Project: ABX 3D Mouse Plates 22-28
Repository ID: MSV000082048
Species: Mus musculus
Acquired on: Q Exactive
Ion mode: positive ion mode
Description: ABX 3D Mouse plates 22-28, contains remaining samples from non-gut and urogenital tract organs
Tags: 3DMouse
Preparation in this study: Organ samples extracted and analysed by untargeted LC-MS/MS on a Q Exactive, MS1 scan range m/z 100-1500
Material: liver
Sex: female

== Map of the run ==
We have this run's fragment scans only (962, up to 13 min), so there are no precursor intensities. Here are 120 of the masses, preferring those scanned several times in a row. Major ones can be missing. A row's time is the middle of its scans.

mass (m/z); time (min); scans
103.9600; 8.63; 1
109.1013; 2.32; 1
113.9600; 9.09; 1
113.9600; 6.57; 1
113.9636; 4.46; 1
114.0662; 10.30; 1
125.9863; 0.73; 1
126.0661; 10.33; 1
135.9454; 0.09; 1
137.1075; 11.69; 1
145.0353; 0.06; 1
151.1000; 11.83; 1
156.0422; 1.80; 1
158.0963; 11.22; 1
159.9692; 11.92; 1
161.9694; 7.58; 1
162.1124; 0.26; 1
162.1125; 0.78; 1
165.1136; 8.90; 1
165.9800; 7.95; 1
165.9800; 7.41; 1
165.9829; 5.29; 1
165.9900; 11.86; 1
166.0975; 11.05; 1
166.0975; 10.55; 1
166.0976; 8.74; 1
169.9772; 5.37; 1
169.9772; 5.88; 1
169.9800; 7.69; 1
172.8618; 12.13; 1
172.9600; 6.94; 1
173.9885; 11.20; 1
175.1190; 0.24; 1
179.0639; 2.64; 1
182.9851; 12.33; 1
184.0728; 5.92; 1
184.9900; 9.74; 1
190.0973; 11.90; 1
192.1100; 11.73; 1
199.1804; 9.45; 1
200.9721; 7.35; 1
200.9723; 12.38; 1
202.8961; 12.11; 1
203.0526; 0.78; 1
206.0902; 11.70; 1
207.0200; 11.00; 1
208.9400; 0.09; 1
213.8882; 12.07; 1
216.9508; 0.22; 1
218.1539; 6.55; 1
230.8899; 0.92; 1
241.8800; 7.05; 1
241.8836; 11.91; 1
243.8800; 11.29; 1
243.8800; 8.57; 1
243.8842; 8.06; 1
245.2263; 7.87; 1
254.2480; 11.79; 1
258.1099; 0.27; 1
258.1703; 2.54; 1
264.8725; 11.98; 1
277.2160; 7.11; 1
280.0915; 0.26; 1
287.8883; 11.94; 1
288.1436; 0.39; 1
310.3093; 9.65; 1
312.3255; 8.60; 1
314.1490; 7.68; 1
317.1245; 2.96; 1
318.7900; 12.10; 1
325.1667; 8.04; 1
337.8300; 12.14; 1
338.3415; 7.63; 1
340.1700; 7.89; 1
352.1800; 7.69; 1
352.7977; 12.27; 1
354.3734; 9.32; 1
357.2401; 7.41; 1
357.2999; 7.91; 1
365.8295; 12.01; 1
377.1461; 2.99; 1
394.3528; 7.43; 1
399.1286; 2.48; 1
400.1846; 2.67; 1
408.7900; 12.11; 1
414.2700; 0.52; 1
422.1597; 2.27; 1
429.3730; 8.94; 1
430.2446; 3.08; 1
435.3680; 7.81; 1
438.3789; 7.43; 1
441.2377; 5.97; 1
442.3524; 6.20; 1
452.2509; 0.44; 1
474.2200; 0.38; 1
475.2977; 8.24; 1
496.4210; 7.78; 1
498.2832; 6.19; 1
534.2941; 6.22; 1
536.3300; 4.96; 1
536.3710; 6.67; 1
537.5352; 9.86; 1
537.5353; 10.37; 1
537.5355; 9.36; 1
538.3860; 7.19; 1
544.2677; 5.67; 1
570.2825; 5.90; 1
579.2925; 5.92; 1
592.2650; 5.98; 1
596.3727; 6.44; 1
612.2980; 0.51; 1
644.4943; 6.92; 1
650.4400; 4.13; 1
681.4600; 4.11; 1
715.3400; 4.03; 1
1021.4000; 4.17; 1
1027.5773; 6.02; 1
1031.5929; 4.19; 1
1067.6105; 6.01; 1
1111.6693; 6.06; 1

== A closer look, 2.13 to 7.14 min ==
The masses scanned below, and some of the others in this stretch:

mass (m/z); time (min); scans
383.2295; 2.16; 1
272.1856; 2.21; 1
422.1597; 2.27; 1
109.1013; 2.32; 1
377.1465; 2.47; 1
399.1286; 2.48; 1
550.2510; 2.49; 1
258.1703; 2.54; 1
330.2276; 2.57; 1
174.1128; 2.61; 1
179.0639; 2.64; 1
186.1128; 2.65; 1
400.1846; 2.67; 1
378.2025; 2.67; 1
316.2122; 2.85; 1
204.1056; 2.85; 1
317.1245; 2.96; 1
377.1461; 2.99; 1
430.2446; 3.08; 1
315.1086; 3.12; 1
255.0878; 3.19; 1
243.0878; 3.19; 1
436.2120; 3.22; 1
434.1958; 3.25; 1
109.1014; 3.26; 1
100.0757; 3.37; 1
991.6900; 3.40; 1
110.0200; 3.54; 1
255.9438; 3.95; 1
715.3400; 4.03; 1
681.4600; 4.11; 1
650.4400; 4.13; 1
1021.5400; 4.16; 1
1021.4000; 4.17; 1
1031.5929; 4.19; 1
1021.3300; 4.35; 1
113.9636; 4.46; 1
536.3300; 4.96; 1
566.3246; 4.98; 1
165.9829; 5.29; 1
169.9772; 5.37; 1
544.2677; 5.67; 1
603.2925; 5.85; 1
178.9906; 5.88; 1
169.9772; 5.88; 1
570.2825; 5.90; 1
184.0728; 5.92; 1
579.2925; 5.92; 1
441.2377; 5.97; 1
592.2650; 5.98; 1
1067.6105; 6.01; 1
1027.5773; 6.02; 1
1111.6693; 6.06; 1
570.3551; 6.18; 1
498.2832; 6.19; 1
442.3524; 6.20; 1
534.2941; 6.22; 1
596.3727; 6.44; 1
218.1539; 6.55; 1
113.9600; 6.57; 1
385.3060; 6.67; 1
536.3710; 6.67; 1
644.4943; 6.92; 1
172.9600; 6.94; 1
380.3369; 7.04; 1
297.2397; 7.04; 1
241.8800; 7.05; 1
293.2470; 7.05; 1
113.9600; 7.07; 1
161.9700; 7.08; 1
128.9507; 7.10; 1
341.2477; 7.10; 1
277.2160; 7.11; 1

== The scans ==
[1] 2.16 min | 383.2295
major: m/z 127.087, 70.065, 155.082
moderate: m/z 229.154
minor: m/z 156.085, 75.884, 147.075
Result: Ion C18H31N4O5+, likely [M+H]+ of C18H30N4O5; structure open. Likely class: Polypeptides.
Annotated peaks:
229.154 C11H21N2O3+
155.082 C7H11N2O2+
127.087 C6H11N2O+
70.065 C4H8N+
Ranked candidates for C18H30N4O5 [M+H]+:
CC(C)CC(NC(=O)C1CCCN1C(=O)C1CCCN1C(=O)CN)C(=O)O (in silico) 10%
CCC(C)C(NC(=O)C1CCCN1C(=O)C1CCCN1C(=O)CN)C(=O)O (in silico) 6%
other 84%

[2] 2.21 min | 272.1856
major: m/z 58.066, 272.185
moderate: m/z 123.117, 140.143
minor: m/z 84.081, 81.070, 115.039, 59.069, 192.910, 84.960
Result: Ion C14H26NO4+, likely [M+H]+ of C14H25NO4; structure open. Likely class: Fatty Acyls.
Annotated peaks:
272.185 C14H26NO4+ (precursor)
140.143 C9H18N+
123.117 C9H15+
115.039 C5H7O3+
84.081 C5H10N+
81.070 C6H9+
58.066 C3H8N+
Ranked candidates for C14H25NO4 [M+H]+:
COC(=O)CCC(=O)OC1CC(C)(C)NC(C)(C)C1 25%
CC1(C)CC(OC(=O)CCCC(=O)O)CC(C)(C)N1 23%
CC(CC(=O)OC1CC(C)(C)NC(C)(C)C1)C(=O)O 4%
other 48%

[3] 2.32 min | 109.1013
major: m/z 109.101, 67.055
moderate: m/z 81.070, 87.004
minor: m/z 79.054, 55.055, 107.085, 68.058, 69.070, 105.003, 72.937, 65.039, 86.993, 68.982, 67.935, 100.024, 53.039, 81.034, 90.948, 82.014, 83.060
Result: Ion formula C8H13+; adduct and structure open.
Annotated peaks:
109.101 C8H13+ (precursor)
81.070 C6H9+ (C2H4 lost)
79.054 C6H7+ (C2H6 lost)
67.055 C5H7+ (C3H6 lost)
55.055 C4H7+ (C4H6 lost)

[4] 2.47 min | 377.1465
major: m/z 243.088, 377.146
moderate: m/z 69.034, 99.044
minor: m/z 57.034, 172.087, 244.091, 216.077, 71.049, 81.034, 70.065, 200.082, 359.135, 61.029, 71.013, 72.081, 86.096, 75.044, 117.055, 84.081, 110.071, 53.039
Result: Level 2: Riboflavin | C17H20N4O6 | [M+H]+ | Cc1cc2nc3c(O)nc(=O)nc-3n(CC(O)C(O)C(O)CO)c2cc1C. Compound class: Pteridines and derivatives.
Annotated peaks:
377.146 C17H21N4O6+ (precursor)
359.135 C17H19N4O5+ (H2O lost)
243.088 C12H11N4O2+ (*n1c2nc(=O)nc(O)c-2nc2cc(C)c(C)cc21)
216.077 C11H10N3O2+
200.082 C11H10N3O+
172.087 C10H10N3+
117.055 C5H9O3+
99.044 C5H7O2+
81.034 C5H5O+
75.044 C3H7O2+
71.049 C4H7O+
71.013 C3H3O2+
69.034 C4H5O+
61.029 C2H5O2+
57.034 C3H5O+
53.039 C4H5+

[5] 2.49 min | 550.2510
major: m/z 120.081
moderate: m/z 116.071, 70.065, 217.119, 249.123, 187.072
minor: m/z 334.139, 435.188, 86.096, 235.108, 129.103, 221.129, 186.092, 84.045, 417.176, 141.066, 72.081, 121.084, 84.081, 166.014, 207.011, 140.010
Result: Ion C25H36N5O9+, likely [M+H]+ of C25H35N5O9; structure open.
Annotated peaks:
435.188 C20H27N4O7+
334.139 C16H20N3O5+
249.123 C13H17N2O3+
235.108 C12H15N2O3+
217.119 C9H17N2O4+
187.072 C7H11N2O4+
129.103 C6H13N2O+
120.081 C8H10N+
116.071 C5H10NO2+
86.096 C5H12N+
70.065 C4H8N+

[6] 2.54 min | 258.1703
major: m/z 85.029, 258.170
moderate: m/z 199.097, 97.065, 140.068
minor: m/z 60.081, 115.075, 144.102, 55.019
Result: Level 3: CAR 6:1 | C13H23NO4 | [M+H]+.
Annotated peaks:
258.170 C13H24NO4+ (precursor)
199.097 C10H15O4+ (C3H9N lost)
115.075 C6H11O2+
97.065 C6H9O+
85.029 C4H5O2+
60.081 C3H10N+

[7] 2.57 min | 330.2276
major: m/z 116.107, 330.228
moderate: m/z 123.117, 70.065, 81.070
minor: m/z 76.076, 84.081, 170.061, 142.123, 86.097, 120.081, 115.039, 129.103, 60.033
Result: Ion C17H32NO5+, likely [M+H]+ of C17H31NO5; structure open. Likely class: Fatty Acyls.
Annotated peaks:
330.228 C17H32NO5+ (precursor)
123.117 C9H15+
116.107 C6H14NO+
81.070 C6H9+
70.065 C4H8N+
Ranked candidates for C17H31NO5 [M+H]+:
COCCN1C(C)(C)CC(OC(=O)CCCC(=O)O)CC1(C)C (in silico) 9%
COCCN1C(C)(C)CC(OC(=O)CCC(=O)OC)CC1(C)C (in silico) 6%
other 85%

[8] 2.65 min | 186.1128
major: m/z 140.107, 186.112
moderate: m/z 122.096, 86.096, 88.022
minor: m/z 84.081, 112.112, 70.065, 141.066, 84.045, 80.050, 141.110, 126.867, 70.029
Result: Ion C9H16NO3+, likely [M+H]+ of C9H15NO3; structure open. Likely class: Carboxylic acids and derivatives.
Annotated peaks:
186.112 C9H16NO3+ (precursor)
140.107 C8H14NO+ (CH2O2 lost)
122.096 C8H12N+ (CH2O2 + H2O lost)
112.112 C7H14N+ (C2H2O3 lost)
86.096 C5H12N+
84.081 C5H10N+
70.065 C4H8N+

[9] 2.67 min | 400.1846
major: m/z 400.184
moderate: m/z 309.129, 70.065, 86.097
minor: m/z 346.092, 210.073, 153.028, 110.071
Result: Ion C19H27N3NaO5+, likely [M+Na]+ of C19H27N3O5; structure open. Another ion of the same compound would help confirm this.
Annotated peaks:
400.184 C19H27N3NaO5+ (precursor)
309.129 C12H20N3NaO5+•
210.073 C8H13NNaO4+
110.071 C5H8N3+
86.097 C5H12N+
70.065 C4H8N+

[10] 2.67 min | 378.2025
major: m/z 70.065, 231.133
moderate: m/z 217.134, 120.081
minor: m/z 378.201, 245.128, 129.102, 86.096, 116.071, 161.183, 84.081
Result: Comes out with scan 9, and together they fit one molecule, C19H27N3O5, as [M+Na]+ there and [M+H]+ here. That would make the ion C19H28N3O5+.
Annotated peaks:
378.201 C19H28N3O5+ (precursor)
245.128 C14H17N2O2+
217.134 C13H17N2O+
129.102 C6H13N2O+
120.081 C8H10N+
70.065 C4H8N+

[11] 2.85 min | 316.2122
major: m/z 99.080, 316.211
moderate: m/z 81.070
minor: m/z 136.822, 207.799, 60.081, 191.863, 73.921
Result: Ion formula C16H30NO5+; adduct and structure open.
Annotated peaks:
316.211 C16H30NO5+ (precursor)
99.080 C6H11O+
81.070 C6H9+
60.081 C3H10N+

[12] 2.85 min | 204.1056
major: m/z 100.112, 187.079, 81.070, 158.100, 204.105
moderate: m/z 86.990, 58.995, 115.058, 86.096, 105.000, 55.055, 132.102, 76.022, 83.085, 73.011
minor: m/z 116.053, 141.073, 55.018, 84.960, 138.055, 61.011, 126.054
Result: Ion C9H18NO2S+, likely [M+H]+ of C9H17NO2S; structure open. Likely class: Carboxylic acids and derivatives.
Annotated peaks:
204.105 C9H18NO2S+ (precursor)
187.079 C9H15O2S+ (NH3 lost)
158.100 C8H16NS+ (CH2O2 lost)
141.073 C8H13S+ (CH5NO2 lost)
132.102 C6H14NO2+ (C3H4S lost)
116.053 C5H10NS+ (C4H8O2 lost)
115.058 C6H11S+ (C3H7NO2 lost)
105.000 C3H5O2S+ (C6H13N lost)
100.112 C6H14N+
86.990 C3H3OS+
86.096 C5H12N+
83.085 C6H11+
81.070 C6H9+
76.022 C2H6NS+
73.011 C3H5S+
58.995 C2H3S+
55.055 C4H7+
55.018 C3H3O+
Ranked candidates for C9H17NO2S [M+H]+:
2-pentyl-1,3-thiazolidine-4-carboxylic acid, CCCCCC1NC(C(=O)O)CS1 27%
2-pentan-2-yl-1,3-thiazolidine-4-carboxylic acid, CCCC(C)C1NC(C(=O)O)CS1 12%
CC(C)CCC1NC(C(=O)O)CS1 (in silico) 4%
CCC(C)CC1NC(C(=O)O)CS1 (in silico) 3%
other 54%

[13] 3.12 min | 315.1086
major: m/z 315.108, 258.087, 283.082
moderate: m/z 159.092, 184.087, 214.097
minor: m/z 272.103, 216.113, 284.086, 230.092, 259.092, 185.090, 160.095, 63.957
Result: Ion C15H15N4O4+, likely [M+H]+ of C15H14N4O4; structure open. Likely class: Pteridines and derivatives.
Annotated peaks:
315.108 C15H15N4O4+ (precursor)
283.082 C14H11N4O3+ (CH4O lost)
272.103 C14H14N3O3+ (HNCO lost)
258.087 C13H12N3O3+ (C2H3NO lost)
230.092 C12H12N3O2+ (C3H3NO2 lost)
216.113 C12H14N3O+ (C3HNO3 lost)
214.097 C12H12N3O+
184.087 C11H10N3+
159.092 C10H11N2+

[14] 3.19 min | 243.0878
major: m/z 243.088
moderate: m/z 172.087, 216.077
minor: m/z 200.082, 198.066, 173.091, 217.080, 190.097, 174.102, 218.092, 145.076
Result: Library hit: lumichrome; C12H10N4O2; [M+H]+; Cc1cc2nc3nc(O)nc(O)c3nc2cc1C. Belongs to Organoheterocyclic compounds / Pteridines and derivatives.
Annotated peaks:
243.088 C12H11N4O2+ (precursor)
216.077 C11H10N3O2+ (HCN lost)
200.082 C11H10N3O+ (HNCO lost)
198.066 C11H8N3O+ (CH3NO lost)
172.087 C10H10N3+ (C2HNO2 lost)
145.076 C9H9N2+ (C3H2N2O2 lost)

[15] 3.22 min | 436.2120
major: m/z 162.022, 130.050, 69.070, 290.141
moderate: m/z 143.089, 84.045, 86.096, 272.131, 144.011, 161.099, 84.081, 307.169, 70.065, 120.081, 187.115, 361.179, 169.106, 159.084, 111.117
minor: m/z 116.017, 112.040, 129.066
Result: Ion C18H34N3O7S+, likely [M+H]+ of C18H33N3O7S; structure open. Likely class: Carboxylic acids and derivatives.
Annotated peaks:
361.179 C16H29N2O5S+ (C2H5NO2 lost)
307.169 C13H27N2O4S+
272.131 C13H22NO3S+
187.115 C10H19OS+
169.106 C10H17S+
162.022 C5H8NO3S+
161.099 C8H17OS+
159.084 C8H15OS+
144.011 C5H6NO2S+
143.089 C8H15S+
130.050 C5H8NO3+
129.066 C5H9N2O2+
120.081 C8H10N+
116.017 C4H6NOS+
112.040 C5H6NO2+
111.117 C8H15+
86.096 C5H12N+
84.081 C5H10N+
84.045 C4H6NO+
70.065 C4H8N+
69.070 C5H9+

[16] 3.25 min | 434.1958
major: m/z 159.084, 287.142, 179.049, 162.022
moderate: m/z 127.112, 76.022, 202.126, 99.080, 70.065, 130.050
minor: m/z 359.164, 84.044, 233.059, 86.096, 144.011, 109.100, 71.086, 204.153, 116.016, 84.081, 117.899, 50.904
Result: Ion C18H32N3O7S+, likely [M+H]+ of C18H31N3O7S; structure open. Likely class: Carboxylic acids and derivatives.
Annotated peaks:
359.164 C16H27N2O5S+ (C2H5NO2 lost)
287.142 C13H23N2O3S+
202.126 C10H20NOS+
162.022 C5H8NO3S+
159.084 C8H15OS+
144.011 C5H6NO2S+
130.050 C5H8NO3+
127.112 C8H15O+
109.100 C8H13+
99.080 C6H11O+
86.096 C5H12N+
84.044 C4H6NO+
76.022 C2H6NS+
70.065 C4H8N+
Ranked candidates for C18H31N3O7S [M+H]+:
CCCCCC(=O)CCSCC(NC(=O)CCC(N)C(=O)O)C(=O)NCC(=O)O (in silico) 21%
other 79%

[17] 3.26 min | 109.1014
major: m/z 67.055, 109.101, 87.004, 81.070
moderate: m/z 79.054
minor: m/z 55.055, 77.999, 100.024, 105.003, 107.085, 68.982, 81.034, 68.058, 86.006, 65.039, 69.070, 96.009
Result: Ion formula C8H13+; adduct and structure open.
Annotated peaks:
109.101 C8H13+ (precursor)
81.070 C6H9+ (C2H4 lost)
79.054 C6H7+ (C2H6 lost)
67.055 C5H7+ (C3H6 lost)
55.055 C4H7+ (C4H6 lost)

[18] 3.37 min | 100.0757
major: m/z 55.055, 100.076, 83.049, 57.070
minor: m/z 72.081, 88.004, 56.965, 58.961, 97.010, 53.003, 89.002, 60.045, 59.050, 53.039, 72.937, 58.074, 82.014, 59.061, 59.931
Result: Ion formula C5H10NO+; adduct and structure open.
Annotated peaks:
100.076 C5H10NO+ (precursor)
83.049 C5H7O+ (NH3 lost)
72.081 C4H10N+ (CO lost)
57.070 C4H9+ (HNCO lost)
55.055 C4H7+ (CH3NO lost)

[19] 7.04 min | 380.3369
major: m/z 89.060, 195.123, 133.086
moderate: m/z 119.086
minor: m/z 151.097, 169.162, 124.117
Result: Tentatively 3,6,9,12-Tetraoxatetracosan-1-ol, CCCCCCCCCCCCOCCOCCOCCOCCO or a related isomer (C20H42O5, [M+NH4]+). Likely class: Organooxygen compounds.
Annotated peaks:
195.123 C8H19O5+
151.097 C6H15O4+
119.086 C9H11+

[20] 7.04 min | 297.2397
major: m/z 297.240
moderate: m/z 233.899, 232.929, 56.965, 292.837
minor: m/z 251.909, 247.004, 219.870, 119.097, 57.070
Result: Likely inorganic or metal-containing ion.

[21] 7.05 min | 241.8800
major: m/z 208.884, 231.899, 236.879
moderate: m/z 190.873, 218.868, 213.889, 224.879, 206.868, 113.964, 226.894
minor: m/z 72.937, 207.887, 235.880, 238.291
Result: Likely inorganic or metal-containing ion.

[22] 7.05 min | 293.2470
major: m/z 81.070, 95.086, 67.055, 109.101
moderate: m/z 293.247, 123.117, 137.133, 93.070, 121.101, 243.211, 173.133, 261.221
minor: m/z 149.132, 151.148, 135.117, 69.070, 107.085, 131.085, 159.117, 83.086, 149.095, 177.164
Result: A weak lead: FA 18:3 methyl ester, C19H32O2, [M+H]+.
Annotated peaks:
293.247 C19H33O2+ (precursor)
261.221 C18H29O+ (CH4O lost)
243.211 C18H27+
177.164 C13H21+
159.117 C12H15+
151.148 C11H19+
149.132 C11H17+
149.095 C10H13O+
137.133 C10H17+
135.117 C10H15+
131.085 C10H11+
123.117 C9H15+
121.101 C9H13+
109.101 C8H13+
107.085 C8H11+
95.086 C7H11+
93.070 C7H9+
83.086 C6H11+
81.070 C6H9+
69.070 C5H9+
67.055 C5H7+

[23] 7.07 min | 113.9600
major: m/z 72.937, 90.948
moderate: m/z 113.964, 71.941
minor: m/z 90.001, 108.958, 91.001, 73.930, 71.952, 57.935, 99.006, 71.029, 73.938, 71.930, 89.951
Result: Likely inorganic or metal-containing ion.

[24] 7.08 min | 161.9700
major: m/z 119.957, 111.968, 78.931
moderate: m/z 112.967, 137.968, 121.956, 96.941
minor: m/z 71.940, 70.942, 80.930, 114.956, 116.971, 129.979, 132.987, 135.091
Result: Likely inorganic or metal-containing ion.

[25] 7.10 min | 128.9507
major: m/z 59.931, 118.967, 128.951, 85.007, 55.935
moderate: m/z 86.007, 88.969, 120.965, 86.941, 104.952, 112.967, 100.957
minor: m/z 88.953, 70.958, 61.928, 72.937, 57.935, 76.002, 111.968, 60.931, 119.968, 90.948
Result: Likely inorganic or metal-containing ion.

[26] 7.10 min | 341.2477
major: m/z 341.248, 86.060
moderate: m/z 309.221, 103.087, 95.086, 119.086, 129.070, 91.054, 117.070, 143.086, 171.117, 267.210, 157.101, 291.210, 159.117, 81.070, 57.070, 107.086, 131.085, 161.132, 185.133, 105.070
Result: Tentative composition C23H33O2+.
Annotated peaks:
341.248 C23H33O2+ (precursor)
309.221 C22H29O+ (CH4O lost)
291.210 C22H27+
267.210 C20H27+ (C3H6O2 lost)
185.133 C14H17+
171.117 C13H15+
161.132 C12H17+
159.117 C12H15+
157.101 C12H13+
143.086 C11H11+
131.085 C10H11+
129.070 C10H9+
119.086 C9H11+
117.070 C9H9+
107.086 C8H11+
105.070 C8H9+
95.086 C7H11+
91.054 C7H7+
81.070 C6H9+
57.070 C4H9+

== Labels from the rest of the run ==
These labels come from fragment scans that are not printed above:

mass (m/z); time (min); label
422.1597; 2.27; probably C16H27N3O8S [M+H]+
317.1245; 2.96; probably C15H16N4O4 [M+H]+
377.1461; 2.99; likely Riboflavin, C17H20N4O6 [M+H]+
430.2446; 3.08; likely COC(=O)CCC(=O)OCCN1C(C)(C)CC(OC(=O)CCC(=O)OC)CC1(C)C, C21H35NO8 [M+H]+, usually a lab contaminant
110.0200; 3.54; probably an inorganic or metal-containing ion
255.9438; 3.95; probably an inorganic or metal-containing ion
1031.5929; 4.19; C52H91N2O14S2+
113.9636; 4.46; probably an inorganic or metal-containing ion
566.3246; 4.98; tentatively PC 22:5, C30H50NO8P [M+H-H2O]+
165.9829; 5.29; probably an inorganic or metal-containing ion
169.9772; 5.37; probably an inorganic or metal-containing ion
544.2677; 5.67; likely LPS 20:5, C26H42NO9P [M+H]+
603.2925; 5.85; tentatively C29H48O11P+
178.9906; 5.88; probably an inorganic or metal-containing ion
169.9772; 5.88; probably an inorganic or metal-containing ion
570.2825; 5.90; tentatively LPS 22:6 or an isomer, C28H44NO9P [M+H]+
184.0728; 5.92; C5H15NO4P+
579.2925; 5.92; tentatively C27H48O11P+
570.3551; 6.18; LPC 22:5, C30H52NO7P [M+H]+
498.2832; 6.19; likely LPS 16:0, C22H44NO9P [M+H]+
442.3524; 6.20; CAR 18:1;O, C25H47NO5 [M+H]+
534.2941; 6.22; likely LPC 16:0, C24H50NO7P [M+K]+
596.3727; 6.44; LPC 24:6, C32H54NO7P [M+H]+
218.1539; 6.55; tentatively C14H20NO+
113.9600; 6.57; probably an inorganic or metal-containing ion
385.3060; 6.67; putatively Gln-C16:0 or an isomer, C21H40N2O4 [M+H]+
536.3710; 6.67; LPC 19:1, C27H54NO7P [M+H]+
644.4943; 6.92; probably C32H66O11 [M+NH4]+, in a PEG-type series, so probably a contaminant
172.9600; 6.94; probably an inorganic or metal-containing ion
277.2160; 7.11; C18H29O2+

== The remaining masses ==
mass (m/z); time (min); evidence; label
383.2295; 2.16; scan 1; probably C18H30N4O5 [M+H]+
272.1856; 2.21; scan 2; probably C14H25NO4 [M+H]+
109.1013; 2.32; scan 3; C8H13+
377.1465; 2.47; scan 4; putatively Riboflavin, C17H20N4O6 [M+H]+
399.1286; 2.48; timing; probably [M+Na]+ of the molecule that gives 377.1465 (putatively Riboflavin)
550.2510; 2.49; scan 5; probably C25H35N5O9 [M+H]+
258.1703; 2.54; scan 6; CAR 6:1, C13H23NO4 [M+H]+
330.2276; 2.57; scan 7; probably C17H31NO5 [M+H]+
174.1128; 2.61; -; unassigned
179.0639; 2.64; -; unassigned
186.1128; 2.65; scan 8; probably C9H15NO3 [M+H]+
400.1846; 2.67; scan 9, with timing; probably [M+Na]+ of the molecule that gives 378.2025 (C19H27N3O5)
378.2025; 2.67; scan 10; probably C19H27N3O5 [M+H]+
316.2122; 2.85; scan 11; C16H30NO5+
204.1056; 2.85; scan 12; probably C9H17NO2S [M+H]+
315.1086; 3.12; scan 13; probably C15H14N4O4 [M+H]+
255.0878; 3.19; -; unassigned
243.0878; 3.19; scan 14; putatively lumichrome, C12H10N4O2 [M+H]+
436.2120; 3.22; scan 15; probably C18H33N3O7S [M+H]+
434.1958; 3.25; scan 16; probably C18H31N3O7S [M+H]+
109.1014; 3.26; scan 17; C8H13+
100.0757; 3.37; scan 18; C5H10NO+
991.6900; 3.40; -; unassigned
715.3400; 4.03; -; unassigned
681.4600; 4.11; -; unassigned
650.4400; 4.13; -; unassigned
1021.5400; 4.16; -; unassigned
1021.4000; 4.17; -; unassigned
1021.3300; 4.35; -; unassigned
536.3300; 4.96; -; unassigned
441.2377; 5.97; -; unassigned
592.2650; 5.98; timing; probably [M+Na]+ of the molecule that gives 570.2825 (tentatively LPS 22:6 or an isomer)
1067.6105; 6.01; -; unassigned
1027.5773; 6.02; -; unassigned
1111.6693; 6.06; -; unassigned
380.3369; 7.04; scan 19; tentatively 3,6,9,12-Tetraoxatetracosan-1-ol or an isomer, C20H42O5 [M+NH4]+, usually a lab contaminant
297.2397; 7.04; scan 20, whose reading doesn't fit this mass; unassigned
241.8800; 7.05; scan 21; probably an inorganic or metal-containing ion
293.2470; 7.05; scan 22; tentatively FA 18:3 methyl ester, C19H32O2 [M+H]+
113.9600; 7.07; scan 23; probably an inorganic or metal-containing ion
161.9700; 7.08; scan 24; probably an inorganic or metal-containing ion
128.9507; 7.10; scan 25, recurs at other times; probably an inorganic or metal-containing ion (perhaps background, or a peak's tail)
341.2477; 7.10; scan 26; tentatively C23H33O2+

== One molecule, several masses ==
- At 2.47 min, 2 masses probably come from one molecule, putatively Riboflavin (C17H20N4O6): 377.1465 [M+H]+ and 399.1286 [M+Na]+.
- At 2.67 min, 2 masses probably come from one molecule, C19H27N3O5: 378.2025 [M+H]+ and 400.1846 [M+Na]+.
- At 5.90 min, 2 masses probably come from one molecule, tentatively LPS 22:6 or an isomer (C28H44NO9P): 570.2825 [M+H]+ and 592.2650 [M+Na]+.